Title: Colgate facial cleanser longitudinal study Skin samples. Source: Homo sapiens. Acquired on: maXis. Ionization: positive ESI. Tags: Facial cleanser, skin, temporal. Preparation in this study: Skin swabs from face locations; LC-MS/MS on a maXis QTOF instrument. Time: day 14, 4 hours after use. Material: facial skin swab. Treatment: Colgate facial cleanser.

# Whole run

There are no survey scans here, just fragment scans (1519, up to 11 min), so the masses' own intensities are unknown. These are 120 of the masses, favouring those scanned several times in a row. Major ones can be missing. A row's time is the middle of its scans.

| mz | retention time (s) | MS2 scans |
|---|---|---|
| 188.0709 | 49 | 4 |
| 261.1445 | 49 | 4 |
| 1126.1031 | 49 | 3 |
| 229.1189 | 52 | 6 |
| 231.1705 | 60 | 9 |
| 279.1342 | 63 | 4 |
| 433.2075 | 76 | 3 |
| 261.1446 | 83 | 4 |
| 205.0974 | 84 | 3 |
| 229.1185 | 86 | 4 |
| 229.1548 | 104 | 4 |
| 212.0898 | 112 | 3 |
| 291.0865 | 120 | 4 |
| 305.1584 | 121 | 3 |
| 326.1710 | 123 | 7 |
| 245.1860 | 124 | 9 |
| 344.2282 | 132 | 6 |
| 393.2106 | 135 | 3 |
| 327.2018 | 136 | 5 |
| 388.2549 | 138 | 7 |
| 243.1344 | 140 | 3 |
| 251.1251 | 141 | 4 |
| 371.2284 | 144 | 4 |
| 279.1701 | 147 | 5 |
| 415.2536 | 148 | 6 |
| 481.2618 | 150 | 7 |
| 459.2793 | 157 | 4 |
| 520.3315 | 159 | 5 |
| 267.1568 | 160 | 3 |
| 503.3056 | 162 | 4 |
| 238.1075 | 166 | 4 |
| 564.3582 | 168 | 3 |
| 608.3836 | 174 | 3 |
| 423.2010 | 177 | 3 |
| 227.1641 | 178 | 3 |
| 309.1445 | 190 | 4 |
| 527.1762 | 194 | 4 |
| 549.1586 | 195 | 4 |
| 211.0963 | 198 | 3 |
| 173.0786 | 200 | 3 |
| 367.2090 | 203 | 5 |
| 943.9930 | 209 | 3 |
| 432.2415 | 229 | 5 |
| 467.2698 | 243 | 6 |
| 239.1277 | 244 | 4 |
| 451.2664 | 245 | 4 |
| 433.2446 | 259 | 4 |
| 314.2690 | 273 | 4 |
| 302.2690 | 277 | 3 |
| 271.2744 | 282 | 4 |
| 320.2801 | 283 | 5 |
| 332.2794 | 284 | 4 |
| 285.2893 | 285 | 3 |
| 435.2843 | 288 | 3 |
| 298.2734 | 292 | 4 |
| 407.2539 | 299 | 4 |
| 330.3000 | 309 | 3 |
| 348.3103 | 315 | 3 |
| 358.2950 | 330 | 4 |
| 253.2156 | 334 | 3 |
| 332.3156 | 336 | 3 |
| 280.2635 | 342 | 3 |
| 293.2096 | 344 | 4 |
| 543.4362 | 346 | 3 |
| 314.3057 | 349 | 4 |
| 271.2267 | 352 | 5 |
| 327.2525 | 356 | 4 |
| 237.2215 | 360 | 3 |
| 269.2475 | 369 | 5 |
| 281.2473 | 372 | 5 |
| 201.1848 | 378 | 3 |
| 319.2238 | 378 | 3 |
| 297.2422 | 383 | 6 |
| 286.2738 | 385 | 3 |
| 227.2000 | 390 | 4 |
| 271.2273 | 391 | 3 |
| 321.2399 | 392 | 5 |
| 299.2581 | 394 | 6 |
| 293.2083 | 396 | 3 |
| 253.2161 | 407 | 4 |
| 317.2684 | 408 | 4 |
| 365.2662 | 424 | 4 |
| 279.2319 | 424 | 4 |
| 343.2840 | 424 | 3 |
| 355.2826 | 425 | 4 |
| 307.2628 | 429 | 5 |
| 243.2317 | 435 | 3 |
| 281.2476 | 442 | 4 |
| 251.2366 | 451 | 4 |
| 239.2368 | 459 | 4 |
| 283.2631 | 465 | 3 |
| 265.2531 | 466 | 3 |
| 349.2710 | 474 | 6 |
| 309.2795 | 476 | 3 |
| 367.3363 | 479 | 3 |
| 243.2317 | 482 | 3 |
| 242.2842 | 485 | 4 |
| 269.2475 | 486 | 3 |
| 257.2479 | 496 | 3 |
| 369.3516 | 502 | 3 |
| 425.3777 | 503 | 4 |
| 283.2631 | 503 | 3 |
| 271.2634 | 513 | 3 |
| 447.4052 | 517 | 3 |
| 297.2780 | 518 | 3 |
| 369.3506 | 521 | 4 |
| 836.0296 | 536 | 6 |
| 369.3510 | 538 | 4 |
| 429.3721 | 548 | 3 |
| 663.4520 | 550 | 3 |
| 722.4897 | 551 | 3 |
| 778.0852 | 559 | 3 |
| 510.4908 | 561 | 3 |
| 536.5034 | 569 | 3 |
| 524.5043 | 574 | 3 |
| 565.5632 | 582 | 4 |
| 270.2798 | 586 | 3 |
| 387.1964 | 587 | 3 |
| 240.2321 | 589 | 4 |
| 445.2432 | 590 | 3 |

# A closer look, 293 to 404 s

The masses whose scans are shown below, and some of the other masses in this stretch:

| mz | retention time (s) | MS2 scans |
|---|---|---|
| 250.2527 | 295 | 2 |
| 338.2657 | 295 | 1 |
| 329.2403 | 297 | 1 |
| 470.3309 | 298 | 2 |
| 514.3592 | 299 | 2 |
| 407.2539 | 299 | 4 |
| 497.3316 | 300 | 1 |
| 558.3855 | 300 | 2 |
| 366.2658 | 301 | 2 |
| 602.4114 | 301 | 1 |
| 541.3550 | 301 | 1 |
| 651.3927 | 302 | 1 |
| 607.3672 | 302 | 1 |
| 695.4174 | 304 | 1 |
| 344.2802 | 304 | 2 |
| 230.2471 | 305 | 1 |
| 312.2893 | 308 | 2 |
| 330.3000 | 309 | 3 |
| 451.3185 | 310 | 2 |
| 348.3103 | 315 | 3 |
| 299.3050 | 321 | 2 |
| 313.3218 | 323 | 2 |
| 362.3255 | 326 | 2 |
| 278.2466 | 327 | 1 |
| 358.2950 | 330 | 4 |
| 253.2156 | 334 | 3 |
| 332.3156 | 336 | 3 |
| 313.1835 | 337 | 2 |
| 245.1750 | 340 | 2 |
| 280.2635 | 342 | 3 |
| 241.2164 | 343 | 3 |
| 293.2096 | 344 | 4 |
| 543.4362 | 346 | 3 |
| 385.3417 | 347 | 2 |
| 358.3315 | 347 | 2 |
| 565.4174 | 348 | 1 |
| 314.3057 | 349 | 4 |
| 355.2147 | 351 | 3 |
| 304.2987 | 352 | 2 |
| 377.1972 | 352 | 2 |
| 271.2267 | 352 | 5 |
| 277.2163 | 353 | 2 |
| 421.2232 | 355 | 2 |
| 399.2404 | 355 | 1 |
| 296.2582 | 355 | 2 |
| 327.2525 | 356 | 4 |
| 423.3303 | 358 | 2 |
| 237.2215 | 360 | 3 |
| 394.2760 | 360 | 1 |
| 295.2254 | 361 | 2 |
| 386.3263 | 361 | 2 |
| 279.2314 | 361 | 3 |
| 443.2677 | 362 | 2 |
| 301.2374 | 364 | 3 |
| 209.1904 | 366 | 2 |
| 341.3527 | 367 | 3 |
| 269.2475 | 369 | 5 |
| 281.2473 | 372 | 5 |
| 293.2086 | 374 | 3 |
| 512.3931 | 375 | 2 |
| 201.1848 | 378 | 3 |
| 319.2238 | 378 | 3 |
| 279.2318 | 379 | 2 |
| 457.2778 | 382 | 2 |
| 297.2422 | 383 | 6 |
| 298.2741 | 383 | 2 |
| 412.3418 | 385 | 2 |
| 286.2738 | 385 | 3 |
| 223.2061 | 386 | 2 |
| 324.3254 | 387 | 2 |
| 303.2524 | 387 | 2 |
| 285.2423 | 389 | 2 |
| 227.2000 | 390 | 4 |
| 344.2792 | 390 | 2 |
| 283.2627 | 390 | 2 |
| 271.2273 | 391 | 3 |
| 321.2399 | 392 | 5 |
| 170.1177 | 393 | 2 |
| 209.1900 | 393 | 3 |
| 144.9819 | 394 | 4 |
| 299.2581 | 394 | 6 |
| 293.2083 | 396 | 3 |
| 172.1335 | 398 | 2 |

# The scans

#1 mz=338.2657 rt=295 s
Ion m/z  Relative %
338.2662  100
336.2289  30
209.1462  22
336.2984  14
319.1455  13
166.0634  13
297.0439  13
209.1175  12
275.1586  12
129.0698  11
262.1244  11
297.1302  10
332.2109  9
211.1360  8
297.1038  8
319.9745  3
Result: Ion formula C18H37NNaO3+; adduct and structure open. Another ion of the same compound would help confirm this.

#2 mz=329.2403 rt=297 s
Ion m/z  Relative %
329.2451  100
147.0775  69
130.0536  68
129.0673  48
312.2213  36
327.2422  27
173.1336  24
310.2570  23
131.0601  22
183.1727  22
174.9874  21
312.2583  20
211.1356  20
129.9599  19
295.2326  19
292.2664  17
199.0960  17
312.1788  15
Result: Ion formula C17H33N2O4+; adduct and structure open. This scan alone may not settle the call.

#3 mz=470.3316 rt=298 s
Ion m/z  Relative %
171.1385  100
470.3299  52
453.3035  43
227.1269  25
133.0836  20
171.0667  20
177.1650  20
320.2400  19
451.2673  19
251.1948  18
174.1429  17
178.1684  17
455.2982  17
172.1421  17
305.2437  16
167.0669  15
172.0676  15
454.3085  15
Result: Ion formula C22H48NO9+; adduct and structure open. This scan alone may not settle the call.

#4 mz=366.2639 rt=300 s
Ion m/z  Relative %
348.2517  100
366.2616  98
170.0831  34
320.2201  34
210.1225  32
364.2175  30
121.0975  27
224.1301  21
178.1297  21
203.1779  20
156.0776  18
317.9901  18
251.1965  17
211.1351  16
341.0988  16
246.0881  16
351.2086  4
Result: Tentative composition C21H36NO4+. This scan alone may not settle the call.

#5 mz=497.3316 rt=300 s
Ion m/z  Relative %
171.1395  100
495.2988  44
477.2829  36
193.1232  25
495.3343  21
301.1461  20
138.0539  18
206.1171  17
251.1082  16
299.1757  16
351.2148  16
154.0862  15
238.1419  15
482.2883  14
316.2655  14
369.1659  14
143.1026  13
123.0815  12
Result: Tentative composition C24H49O10+. This scan alone may not settle the call.

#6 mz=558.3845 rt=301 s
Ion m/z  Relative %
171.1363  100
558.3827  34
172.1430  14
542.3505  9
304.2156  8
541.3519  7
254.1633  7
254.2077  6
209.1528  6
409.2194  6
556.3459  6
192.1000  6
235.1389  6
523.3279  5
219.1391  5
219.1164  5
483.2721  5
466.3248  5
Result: Tentatively CCCCCCCC(=O)OCCOCCOCCOCCOCCOCCOCCOCCOCCO (C26H52O11, [M+NH4]+). This scan alone may not settle the call.
Annotated peaks: 558.3827: C26H56NO11+ (precursor); 542.3505: C25H52NO11+ loss of CH4; 219.1391: C14H19O2+; 219.1164: C17H15+; 209.1528: C13H21O2+; 192.1000: C11H14NO2+; 171.1363: C10H19O2+
Structure candidates for C26H52O11 [M+NH4]+, most likely first: CCCCCCCC(=O)OCCOCCOCCOCCOCCOCCOCCOCCOCCO: 0.70; CCCCC(CC)C(=O)OCCOCCOCCOCCOCCOCCOCCOCCOCCO: 0.05; other: 0.25

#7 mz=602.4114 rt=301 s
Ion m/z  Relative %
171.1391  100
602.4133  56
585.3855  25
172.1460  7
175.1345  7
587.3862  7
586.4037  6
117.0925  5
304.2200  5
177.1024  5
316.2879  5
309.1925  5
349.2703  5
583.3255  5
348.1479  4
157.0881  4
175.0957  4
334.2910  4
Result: Tentatively CCCCCCCC(=O)OCCOCCOCCOCCOCCOCCOCCOCCOCCOCCO (C28H56O12, [M+NH4]+). This scan alone may not settle the call.
Annotated peaks: 602.4133: C28H60NO12+ (precursor); 585.3855: C28H57O12+ loss of NH3; 348.1479: C11H26NO11+; 175.0957: C8H15O4+; 171.1391: C10H19O2+
Structure candidates for C28H56O12 [M+NH4]+, most likely first: CCCCCCCC(=O)OCCOCCOCCOCCOCCOCCOCCOCCOCCOCCO: 0.54; CCCCC(CC)C(=O)OCCOCCOCCOCCOCCOCCOCCOCCOCCOCCO: 0.15; other: 0.31

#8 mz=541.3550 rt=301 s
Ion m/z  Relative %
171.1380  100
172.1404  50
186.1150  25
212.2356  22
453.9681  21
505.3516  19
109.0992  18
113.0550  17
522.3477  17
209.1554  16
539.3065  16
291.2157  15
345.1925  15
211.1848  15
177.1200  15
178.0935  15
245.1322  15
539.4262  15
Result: Appears at about the same time as scan 6, and the two masses fit one molecule, C26H52O11, as [M+NH4]+ there and [M+H]+ here. The ion is then C26H53O11+.

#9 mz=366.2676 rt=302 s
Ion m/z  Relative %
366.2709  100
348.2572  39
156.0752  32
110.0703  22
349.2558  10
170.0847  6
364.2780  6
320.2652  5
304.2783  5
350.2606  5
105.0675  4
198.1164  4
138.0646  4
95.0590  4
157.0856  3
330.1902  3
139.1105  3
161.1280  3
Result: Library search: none. Formula: undetermined. Precursor loses H2O to 348.2572.

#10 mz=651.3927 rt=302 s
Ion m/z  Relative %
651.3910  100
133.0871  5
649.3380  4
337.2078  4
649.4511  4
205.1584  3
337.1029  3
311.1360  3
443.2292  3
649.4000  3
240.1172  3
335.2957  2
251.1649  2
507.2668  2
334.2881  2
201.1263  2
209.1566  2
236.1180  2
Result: Ion formula C30H60NaO13+; adduct and structure open. Another ion of the same compound would help confirm this.

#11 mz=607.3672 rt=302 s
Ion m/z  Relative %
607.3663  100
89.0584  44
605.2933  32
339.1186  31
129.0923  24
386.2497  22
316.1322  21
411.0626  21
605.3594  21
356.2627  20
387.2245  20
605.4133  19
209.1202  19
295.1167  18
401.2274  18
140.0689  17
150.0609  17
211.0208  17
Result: Appears at about the same time as scan 7, and the two masses fit one molecule, C28H56O12, as [M+NH4]+ there and [M+Na]+ here. So this ion is probably C28H56NaO12+.

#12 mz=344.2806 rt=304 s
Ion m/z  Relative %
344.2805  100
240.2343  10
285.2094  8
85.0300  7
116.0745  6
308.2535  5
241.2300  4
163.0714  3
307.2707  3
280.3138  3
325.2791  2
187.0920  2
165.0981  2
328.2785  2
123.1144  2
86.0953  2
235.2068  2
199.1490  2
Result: Tentative composition C19H38NO4+.

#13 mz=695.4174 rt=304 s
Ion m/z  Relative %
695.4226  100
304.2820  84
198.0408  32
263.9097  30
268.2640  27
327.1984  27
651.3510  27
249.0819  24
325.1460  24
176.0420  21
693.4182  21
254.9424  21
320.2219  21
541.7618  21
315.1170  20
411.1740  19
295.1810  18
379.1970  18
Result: Tentative composition C32H64NaO14+. Another ion of the same compound would help confirm this.

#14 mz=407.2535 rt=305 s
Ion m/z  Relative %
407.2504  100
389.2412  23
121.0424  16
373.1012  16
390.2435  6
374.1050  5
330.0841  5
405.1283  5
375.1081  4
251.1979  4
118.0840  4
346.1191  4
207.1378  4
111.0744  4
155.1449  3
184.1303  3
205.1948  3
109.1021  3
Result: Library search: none. Formula: undetermined. Precursor loses H2O to 389.2412. Small ions: 109.1021 C8H13+.

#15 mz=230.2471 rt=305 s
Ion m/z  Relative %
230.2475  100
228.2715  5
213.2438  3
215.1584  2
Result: Ion formula C14H32NO+; adduct and structure open.

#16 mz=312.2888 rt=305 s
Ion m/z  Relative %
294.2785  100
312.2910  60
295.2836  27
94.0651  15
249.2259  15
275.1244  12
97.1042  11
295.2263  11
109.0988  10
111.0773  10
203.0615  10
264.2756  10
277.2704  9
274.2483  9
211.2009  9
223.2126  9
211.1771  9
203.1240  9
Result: Likely formula C19H37NO2 ([M+H]+, ion C19H38NO2+).
Annotated peaks: 312.2910: C19H38NO2+ (precursor); 294.2785: C19H36NO+ loss of H2O; 94.0651: C6H8N+

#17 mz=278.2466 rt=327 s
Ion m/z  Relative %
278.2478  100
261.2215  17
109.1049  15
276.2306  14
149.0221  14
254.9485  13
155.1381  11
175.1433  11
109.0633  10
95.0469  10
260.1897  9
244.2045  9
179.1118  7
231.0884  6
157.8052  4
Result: Tentative composition C18H32NO+.

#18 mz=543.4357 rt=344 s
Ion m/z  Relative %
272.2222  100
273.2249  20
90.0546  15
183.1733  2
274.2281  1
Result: Ion formula C30H59N2O6+; adduct and structure open.
Annotated peaks: 272.2222: C15H30NO3+; 90.0546: C3H8NO2+

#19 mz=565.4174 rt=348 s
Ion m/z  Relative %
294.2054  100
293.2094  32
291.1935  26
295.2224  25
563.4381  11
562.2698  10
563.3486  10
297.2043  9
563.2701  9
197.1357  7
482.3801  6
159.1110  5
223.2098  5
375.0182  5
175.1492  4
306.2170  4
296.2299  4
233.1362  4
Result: Likely 2-(dodecanoylamino)propanoic acid, CCCCCCCCCCCC(=O)NC(C)C(=O)O or a close isomer (C15H29NO3, [2M+Na]+). Another ion of the same compound would help confirm this.
Annotated peaks: 175.1492: C13H19+

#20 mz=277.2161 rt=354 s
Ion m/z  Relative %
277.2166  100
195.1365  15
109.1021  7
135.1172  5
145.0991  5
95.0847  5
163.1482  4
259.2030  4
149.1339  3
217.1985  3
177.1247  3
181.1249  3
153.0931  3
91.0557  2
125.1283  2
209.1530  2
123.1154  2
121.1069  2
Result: Ion formula C18H29O2+; adduct and structure open.
Annotated peaks: 277.2166: C18H29O2+ (precursor); 209.1530: C13H21O2+ loss of C5H8; 195.1365: C12H19O2+ loss of C6H10; 163.1482: C12H19+; 135.1172: C10H15+; 123.1154: C9H15+; 109.1021: C8H13+; 95.0847: C7H11+

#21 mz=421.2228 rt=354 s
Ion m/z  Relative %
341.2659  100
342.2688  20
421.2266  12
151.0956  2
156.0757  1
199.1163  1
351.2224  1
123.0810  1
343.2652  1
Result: Likely 2-[2-(2-dodecoxyethoxy)ethoxy]ethyl hydrogen sulfate, CCCCCCCCCCCCOCCOCCOCCOS(=O)(=O)O or a close isomer (C18H38O7S, [M+Na]+).
Annotated peaks: 421.2266: C18H38NaO7S+ (precursor); 341.2659: C18H38NaO4+ loss of SO3

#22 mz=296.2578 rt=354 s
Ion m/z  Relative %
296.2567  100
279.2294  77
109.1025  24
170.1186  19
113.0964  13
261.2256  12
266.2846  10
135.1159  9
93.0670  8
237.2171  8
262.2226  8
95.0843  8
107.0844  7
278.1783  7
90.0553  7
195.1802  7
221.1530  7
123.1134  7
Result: Ion formula C18H34NO2+; adduct and structure open.
Annotated peaks: 296.2567: C18H34NO2+ (precursor); 279.2294: C18H31O2+ loss of NH3; 170.1186: C9H16NO2+; 135.1159: C10H15+; 113.0964: C7H13O+; 107.0844: C8H11+; 95.0843: C7H11+; 90.0553: C3H8NO2+

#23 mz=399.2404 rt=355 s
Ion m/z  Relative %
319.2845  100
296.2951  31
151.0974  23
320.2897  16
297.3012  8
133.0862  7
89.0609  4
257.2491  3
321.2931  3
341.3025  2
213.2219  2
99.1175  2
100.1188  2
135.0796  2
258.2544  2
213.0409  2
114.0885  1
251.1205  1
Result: Appears at about the same time as scan 21, and the two masses fit one molecule, C18H38O7S, as [M+Na]+ there and [M+H]+ here. The ion is then C18H39O7S+.
Annotated peaks: 319.2845: C18H39O4+ loss of SO3; 151.0974: C6H15O4+; 133.0862: C6H13O3+; 89.0609: C4H9O2+
Structure candidates for C18H38O7S [M+H]+, most likely first: 2-[2-(2-dodecoxyethoxy)ethoxy]ethyl hydrogen sulfate, CCCCCCCCCCCCOCCOCCOCCOS(=O)(=O)O: 0.50; other: 0.50

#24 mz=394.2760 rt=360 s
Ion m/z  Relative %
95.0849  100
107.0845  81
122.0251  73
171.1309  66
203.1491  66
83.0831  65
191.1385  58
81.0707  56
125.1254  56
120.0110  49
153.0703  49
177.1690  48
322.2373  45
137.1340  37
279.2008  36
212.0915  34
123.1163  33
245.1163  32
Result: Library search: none. Formula: undetermined. Small ions: 123.1163 C9H15+, 81.0707 C6H9+.

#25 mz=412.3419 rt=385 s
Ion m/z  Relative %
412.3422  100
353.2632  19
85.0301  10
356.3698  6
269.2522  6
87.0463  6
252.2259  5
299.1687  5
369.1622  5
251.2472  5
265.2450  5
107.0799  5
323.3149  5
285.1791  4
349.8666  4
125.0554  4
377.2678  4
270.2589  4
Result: Ion formula C24H46NO4+; adduct and structure open. This scan alone may not settle the call.

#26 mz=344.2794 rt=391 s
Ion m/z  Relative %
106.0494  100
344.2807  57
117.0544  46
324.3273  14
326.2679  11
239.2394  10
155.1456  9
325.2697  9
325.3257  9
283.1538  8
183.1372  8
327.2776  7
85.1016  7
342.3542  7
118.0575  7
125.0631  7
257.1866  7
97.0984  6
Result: Ion formula C19H38NO4+; adduct and structure open.
Annotated peaks: 344.2807: C19H38NO4+ (precursor); 326.2679: C19H36NO3+ loss of H2O; 183.1372: C11H19O2+; 117.0544: C5H9O3+; 106.0494: C3H8NO3+; 85.1016: C6H13+

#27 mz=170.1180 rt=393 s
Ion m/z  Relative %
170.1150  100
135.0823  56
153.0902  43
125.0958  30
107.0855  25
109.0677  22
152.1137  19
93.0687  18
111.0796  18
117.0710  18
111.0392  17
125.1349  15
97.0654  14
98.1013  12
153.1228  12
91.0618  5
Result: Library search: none. Formula: undetermined. Precursor loses CH3NO to 125.0958. Small ions: 107.0855 C8H11+, 97.0654 C6H9O+.

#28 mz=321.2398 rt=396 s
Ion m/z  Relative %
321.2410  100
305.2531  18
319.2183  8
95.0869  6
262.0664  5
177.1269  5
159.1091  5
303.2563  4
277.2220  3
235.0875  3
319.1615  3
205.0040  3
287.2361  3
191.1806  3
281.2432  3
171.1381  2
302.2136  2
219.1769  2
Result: Tentative composition C20H33O3+. This scan alone may not settle the call.

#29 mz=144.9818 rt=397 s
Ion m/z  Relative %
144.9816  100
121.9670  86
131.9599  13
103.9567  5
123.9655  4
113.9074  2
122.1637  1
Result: Likely inorganic or metal-containing ion.

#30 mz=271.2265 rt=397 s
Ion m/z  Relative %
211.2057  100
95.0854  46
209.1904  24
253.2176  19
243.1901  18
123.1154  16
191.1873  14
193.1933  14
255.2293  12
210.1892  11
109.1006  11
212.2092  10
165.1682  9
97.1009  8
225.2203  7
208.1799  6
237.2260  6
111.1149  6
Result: Likely formula C16H30O3 ([M+H]+, ion C16H31O3+).
Annotated peaks: 253.2176: C16H29O2+ loss of H2O; 225.2203: C15H29O+ loss of CH2O2; 211.2057: C14H27O+ loss of C2H4O2; 209.1904: C14H25O+ loss of C2H6O2; 193.1933: C14H25+ loss of C2H6O3; 123.1154: C9H15+; 109.1006: C8H13+; 97.1009: C7H13+; 95.0854: C7H11+

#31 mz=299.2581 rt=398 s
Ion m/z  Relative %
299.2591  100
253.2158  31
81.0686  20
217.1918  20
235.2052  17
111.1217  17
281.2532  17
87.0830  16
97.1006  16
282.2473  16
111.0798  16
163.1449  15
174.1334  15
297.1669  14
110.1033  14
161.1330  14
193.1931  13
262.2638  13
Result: Tentative composition C18H35O3+.

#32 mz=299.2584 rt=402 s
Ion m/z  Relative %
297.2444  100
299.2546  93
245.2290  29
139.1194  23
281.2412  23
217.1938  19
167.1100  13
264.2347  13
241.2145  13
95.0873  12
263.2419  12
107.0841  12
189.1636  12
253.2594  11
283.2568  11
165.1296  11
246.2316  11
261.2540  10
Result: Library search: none. Tentative formulas, best first: C18H35O3+, score 0.18.

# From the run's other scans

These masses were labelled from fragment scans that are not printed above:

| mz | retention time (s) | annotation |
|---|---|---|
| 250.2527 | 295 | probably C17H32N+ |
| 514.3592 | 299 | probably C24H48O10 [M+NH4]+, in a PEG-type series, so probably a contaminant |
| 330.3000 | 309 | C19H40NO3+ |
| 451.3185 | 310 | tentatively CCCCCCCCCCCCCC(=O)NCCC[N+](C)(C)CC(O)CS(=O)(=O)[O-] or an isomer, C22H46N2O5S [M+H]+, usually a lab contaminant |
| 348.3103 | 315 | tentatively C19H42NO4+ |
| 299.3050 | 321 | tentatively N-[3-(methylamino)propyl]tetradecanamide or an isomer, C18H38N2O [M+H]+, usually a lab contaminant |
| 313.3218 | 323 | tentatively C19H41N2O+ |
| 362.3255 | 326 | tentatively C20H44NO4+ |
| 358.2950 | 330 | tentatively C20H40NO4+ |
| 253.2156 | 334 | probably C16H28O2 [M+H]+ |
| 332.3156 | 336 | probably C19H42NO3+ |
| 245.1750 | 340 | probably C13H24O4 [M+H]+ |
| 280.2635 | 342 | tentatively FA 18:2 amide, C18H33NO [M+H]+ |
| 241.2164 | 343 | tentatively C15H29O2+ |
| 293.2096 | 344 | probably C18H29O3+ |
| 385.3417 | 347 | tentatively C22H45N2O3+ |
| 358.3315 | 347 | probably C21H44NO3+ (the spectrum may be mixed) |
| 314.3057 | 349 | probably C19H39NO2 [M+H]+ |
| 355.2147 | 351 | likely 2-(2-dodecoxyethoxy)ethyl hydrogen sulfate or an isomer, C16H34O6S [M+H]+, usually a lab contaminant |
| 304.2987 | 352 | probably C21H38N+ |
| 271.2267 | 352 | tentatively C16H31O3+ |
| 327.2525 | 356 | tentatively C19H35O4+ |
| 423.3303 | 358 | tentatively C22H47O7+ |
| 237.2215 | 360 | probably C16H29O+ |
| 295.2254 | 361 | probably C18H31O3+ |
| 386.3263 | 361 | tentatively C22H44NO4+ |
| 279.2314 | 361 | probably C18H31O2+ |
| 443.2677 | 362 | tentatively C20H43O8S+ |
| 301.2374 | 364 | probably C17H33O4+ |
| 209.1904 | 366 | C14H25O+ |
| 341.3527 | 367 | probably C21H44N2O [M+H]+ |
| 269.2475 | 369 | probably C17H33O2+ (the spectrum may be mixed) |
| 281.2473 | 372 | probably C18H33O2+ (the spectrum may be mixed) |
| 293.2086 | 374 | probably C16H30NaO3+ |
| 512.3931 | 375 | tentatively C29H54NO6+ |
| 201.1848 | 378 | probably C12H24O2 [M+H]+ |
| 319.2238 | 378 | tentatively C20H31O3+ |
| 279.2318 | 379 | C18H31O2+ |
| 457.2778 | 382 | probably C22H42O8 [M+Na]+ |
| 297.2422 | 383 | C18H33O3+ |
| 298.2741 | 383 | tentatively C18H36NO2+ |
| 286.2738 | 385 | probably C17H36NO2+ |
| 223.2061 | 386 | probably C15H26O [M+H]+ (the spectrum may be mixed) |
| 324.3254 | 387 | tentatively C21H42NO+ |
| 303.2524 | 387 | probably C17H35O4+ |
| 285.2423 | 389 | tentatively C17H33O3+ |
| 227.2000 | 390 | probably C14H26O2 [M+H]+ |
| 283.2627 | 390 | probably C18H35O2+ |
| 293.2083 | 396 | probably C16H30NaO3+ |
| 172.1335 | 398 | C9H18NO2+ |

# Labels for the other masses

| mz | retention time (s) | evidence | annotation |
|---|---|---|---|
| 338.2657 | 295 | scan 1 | probably C18H37NNaO3+ |
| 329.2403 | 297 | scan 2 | probably C17H33N2O4+ |
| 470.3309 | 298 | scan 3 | probably C22H48NO9+, in a PEG-type series, so probably a contaminant |
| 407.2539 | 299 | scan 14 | unassigned |
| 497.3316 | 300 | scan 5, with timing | probably [M+H]+ of the molecule that gives 514.3592 (C24H48O10), in a PEG-type series, so probably a contaminant |
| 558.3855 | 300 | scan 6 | tentatively CCCCCCCC(=O)OCCOCCOCCOCCOCCOCCOCCOCCOCCO, C26H52O11 [M+NH4]+, usually a lab contaminant |
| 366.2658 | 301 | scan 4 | tentatively C21H36NO4+ |
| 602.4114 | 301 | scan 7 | tentatively CCCCCCCC(=O)OCCOCCOCCOCCOCCOCCOCCOCCOCCOCCO, C28H56O12 [M+NH4]+, usually a lab contaminant |
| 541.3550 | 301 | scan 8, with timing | probably [M+H]+ of the molecule that gives 558.3855 (tentatively CCCCCCCC(=O)OCCOCCOCCOCCOCCOCCOCCOCCOCCO), usually a lab contaminant |
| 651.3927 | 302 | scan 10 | probably C30H60NaO13+ |
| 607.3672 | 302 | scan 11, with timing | probably [M+Na]+ of the molecule that gives 602.4114 (tentatively CCCCCCCC(=O)OCCOCCOCCOCCOCCOCCOCCOCCOCCOCCO), usually a lab contaminant |
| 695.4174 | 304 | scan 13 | tentatively C32H64NaO14+ |
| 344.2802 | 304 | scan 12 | tentatively C19H38NO4+ |
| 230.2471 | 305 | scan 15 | probably C14H32NO+ |
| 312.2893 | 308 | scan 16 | probably C19H37NO2 [M+H]+ |
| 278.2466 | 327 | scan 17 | tentatively C18H32NO+ |
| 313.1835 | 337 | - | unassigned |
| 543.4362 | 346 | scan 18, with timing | probably [2M+H]+ of the molecule that gives 565.4174 (likely 2-(dodecanoylamino)propanoic acid or an isomer) |
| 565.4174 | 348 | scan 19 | likely 2-(dodecanoylamino)propanoic acid or an isomer, C15H29NO3 [2M+Na]+ |
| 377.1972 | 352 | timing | probably [M+Na]+ of the molecule that gives 355.2147 (likely 2-(2-dodecoxyethoxy)ethyl hydrogen sulfate or an isomer), usually a lab contaminant |
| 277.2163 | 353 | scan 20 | C18H29O2+ |
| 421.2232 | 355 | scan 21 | likely 2-[2-(2-dodecoxyethoxy)ethoxy]ethyl hydrogen sulfate or an isomer, C18H38O7S [M+Na]+, usually a lab contaminant |
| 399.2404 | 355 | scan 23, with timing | probably [M+H]+ of the molecule that gives 421.2232 (C18H38O7S), usually a lab contaminant |
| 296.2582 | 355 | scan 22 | C18H34NO2+ |
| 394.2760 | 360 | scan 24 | unassigned |
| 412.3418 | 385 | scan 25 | probably C24H46NO4+ |
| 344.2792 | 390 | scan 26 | C19H38NO4+ |
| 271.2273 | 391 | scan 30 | probably C16H30O3 [M+H]+ |
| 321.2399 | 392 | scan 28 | tentatively C20H33O3+ |
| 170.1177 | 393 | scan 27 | unassigned |
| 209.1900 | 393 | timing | probably [M+H-H2O]+ of the molecule that gives 227.2000 (C14H26O2) |
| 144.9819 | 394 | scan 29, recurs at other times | probably an inorganic or metal-containing ion (perhaps background, or a peak's tail) |
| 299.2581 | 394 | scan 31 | tentatively C18H35O3+ |

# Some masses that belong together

- At 299 s, 2 masses probably come from one molecule, C24H48O10, in a PEG-type series, so probably a contaminant: 514.3592 [M+NH4]+ and 497.3316 [M+H]+.
- At 300 s, 2 masses probably come from one molecule, tentatively CCCCCCCC(=O)OCCOCCOCCOCCOCCOCCOCCOCCOCCO (C26H52O11), usually a lab contaminant: 558.3855 [M+NH4]+ and 541.3550 [M+H]+.
- At 301 s, 2 masses probably come from one molecule, tentatively CCCCCCCC(=O)OCCOCCOCCOCCOCCOCCOCCOCCOCCOCCO (C28H56O12), usually a lab contaminant: 602.4114 [M+NH4]+ and 607.3672 [M+Na]+.
- At 348 s, 2 masses probably come from one molecule, likely 2-(dodecanoylamino)propanoic acid or an isomer (C15H29NO3): 565.4174 [2M+Na]+ and 543.4362 [2M+H]+.
- At 351 s, 2 masses probably come from one molecule, likely 2-(2-dodecoxyethoxy)ethyl hydrogen sulfate or an isomer (C16H34O6S), usually a lab contaminant: 355.2147 [M+H]+ and 377.1972 [M+Na]+.
- At 355 s, 2 masses probably come from one molecule, likely 2-[2-(2-dodecoxyethoxy)ethoxy]ethyl hydrogen sulfate or an isomer (C18H38O7S), usually a lab contaminant: 421.2232 [M+Na]+ and 399.2404 [M+H]+.
- At 390 s, 2 masses probably come from one molecule, C14H26O2: 227.2000 [M+H]+ and 209.1900 [M+H-H2O]+.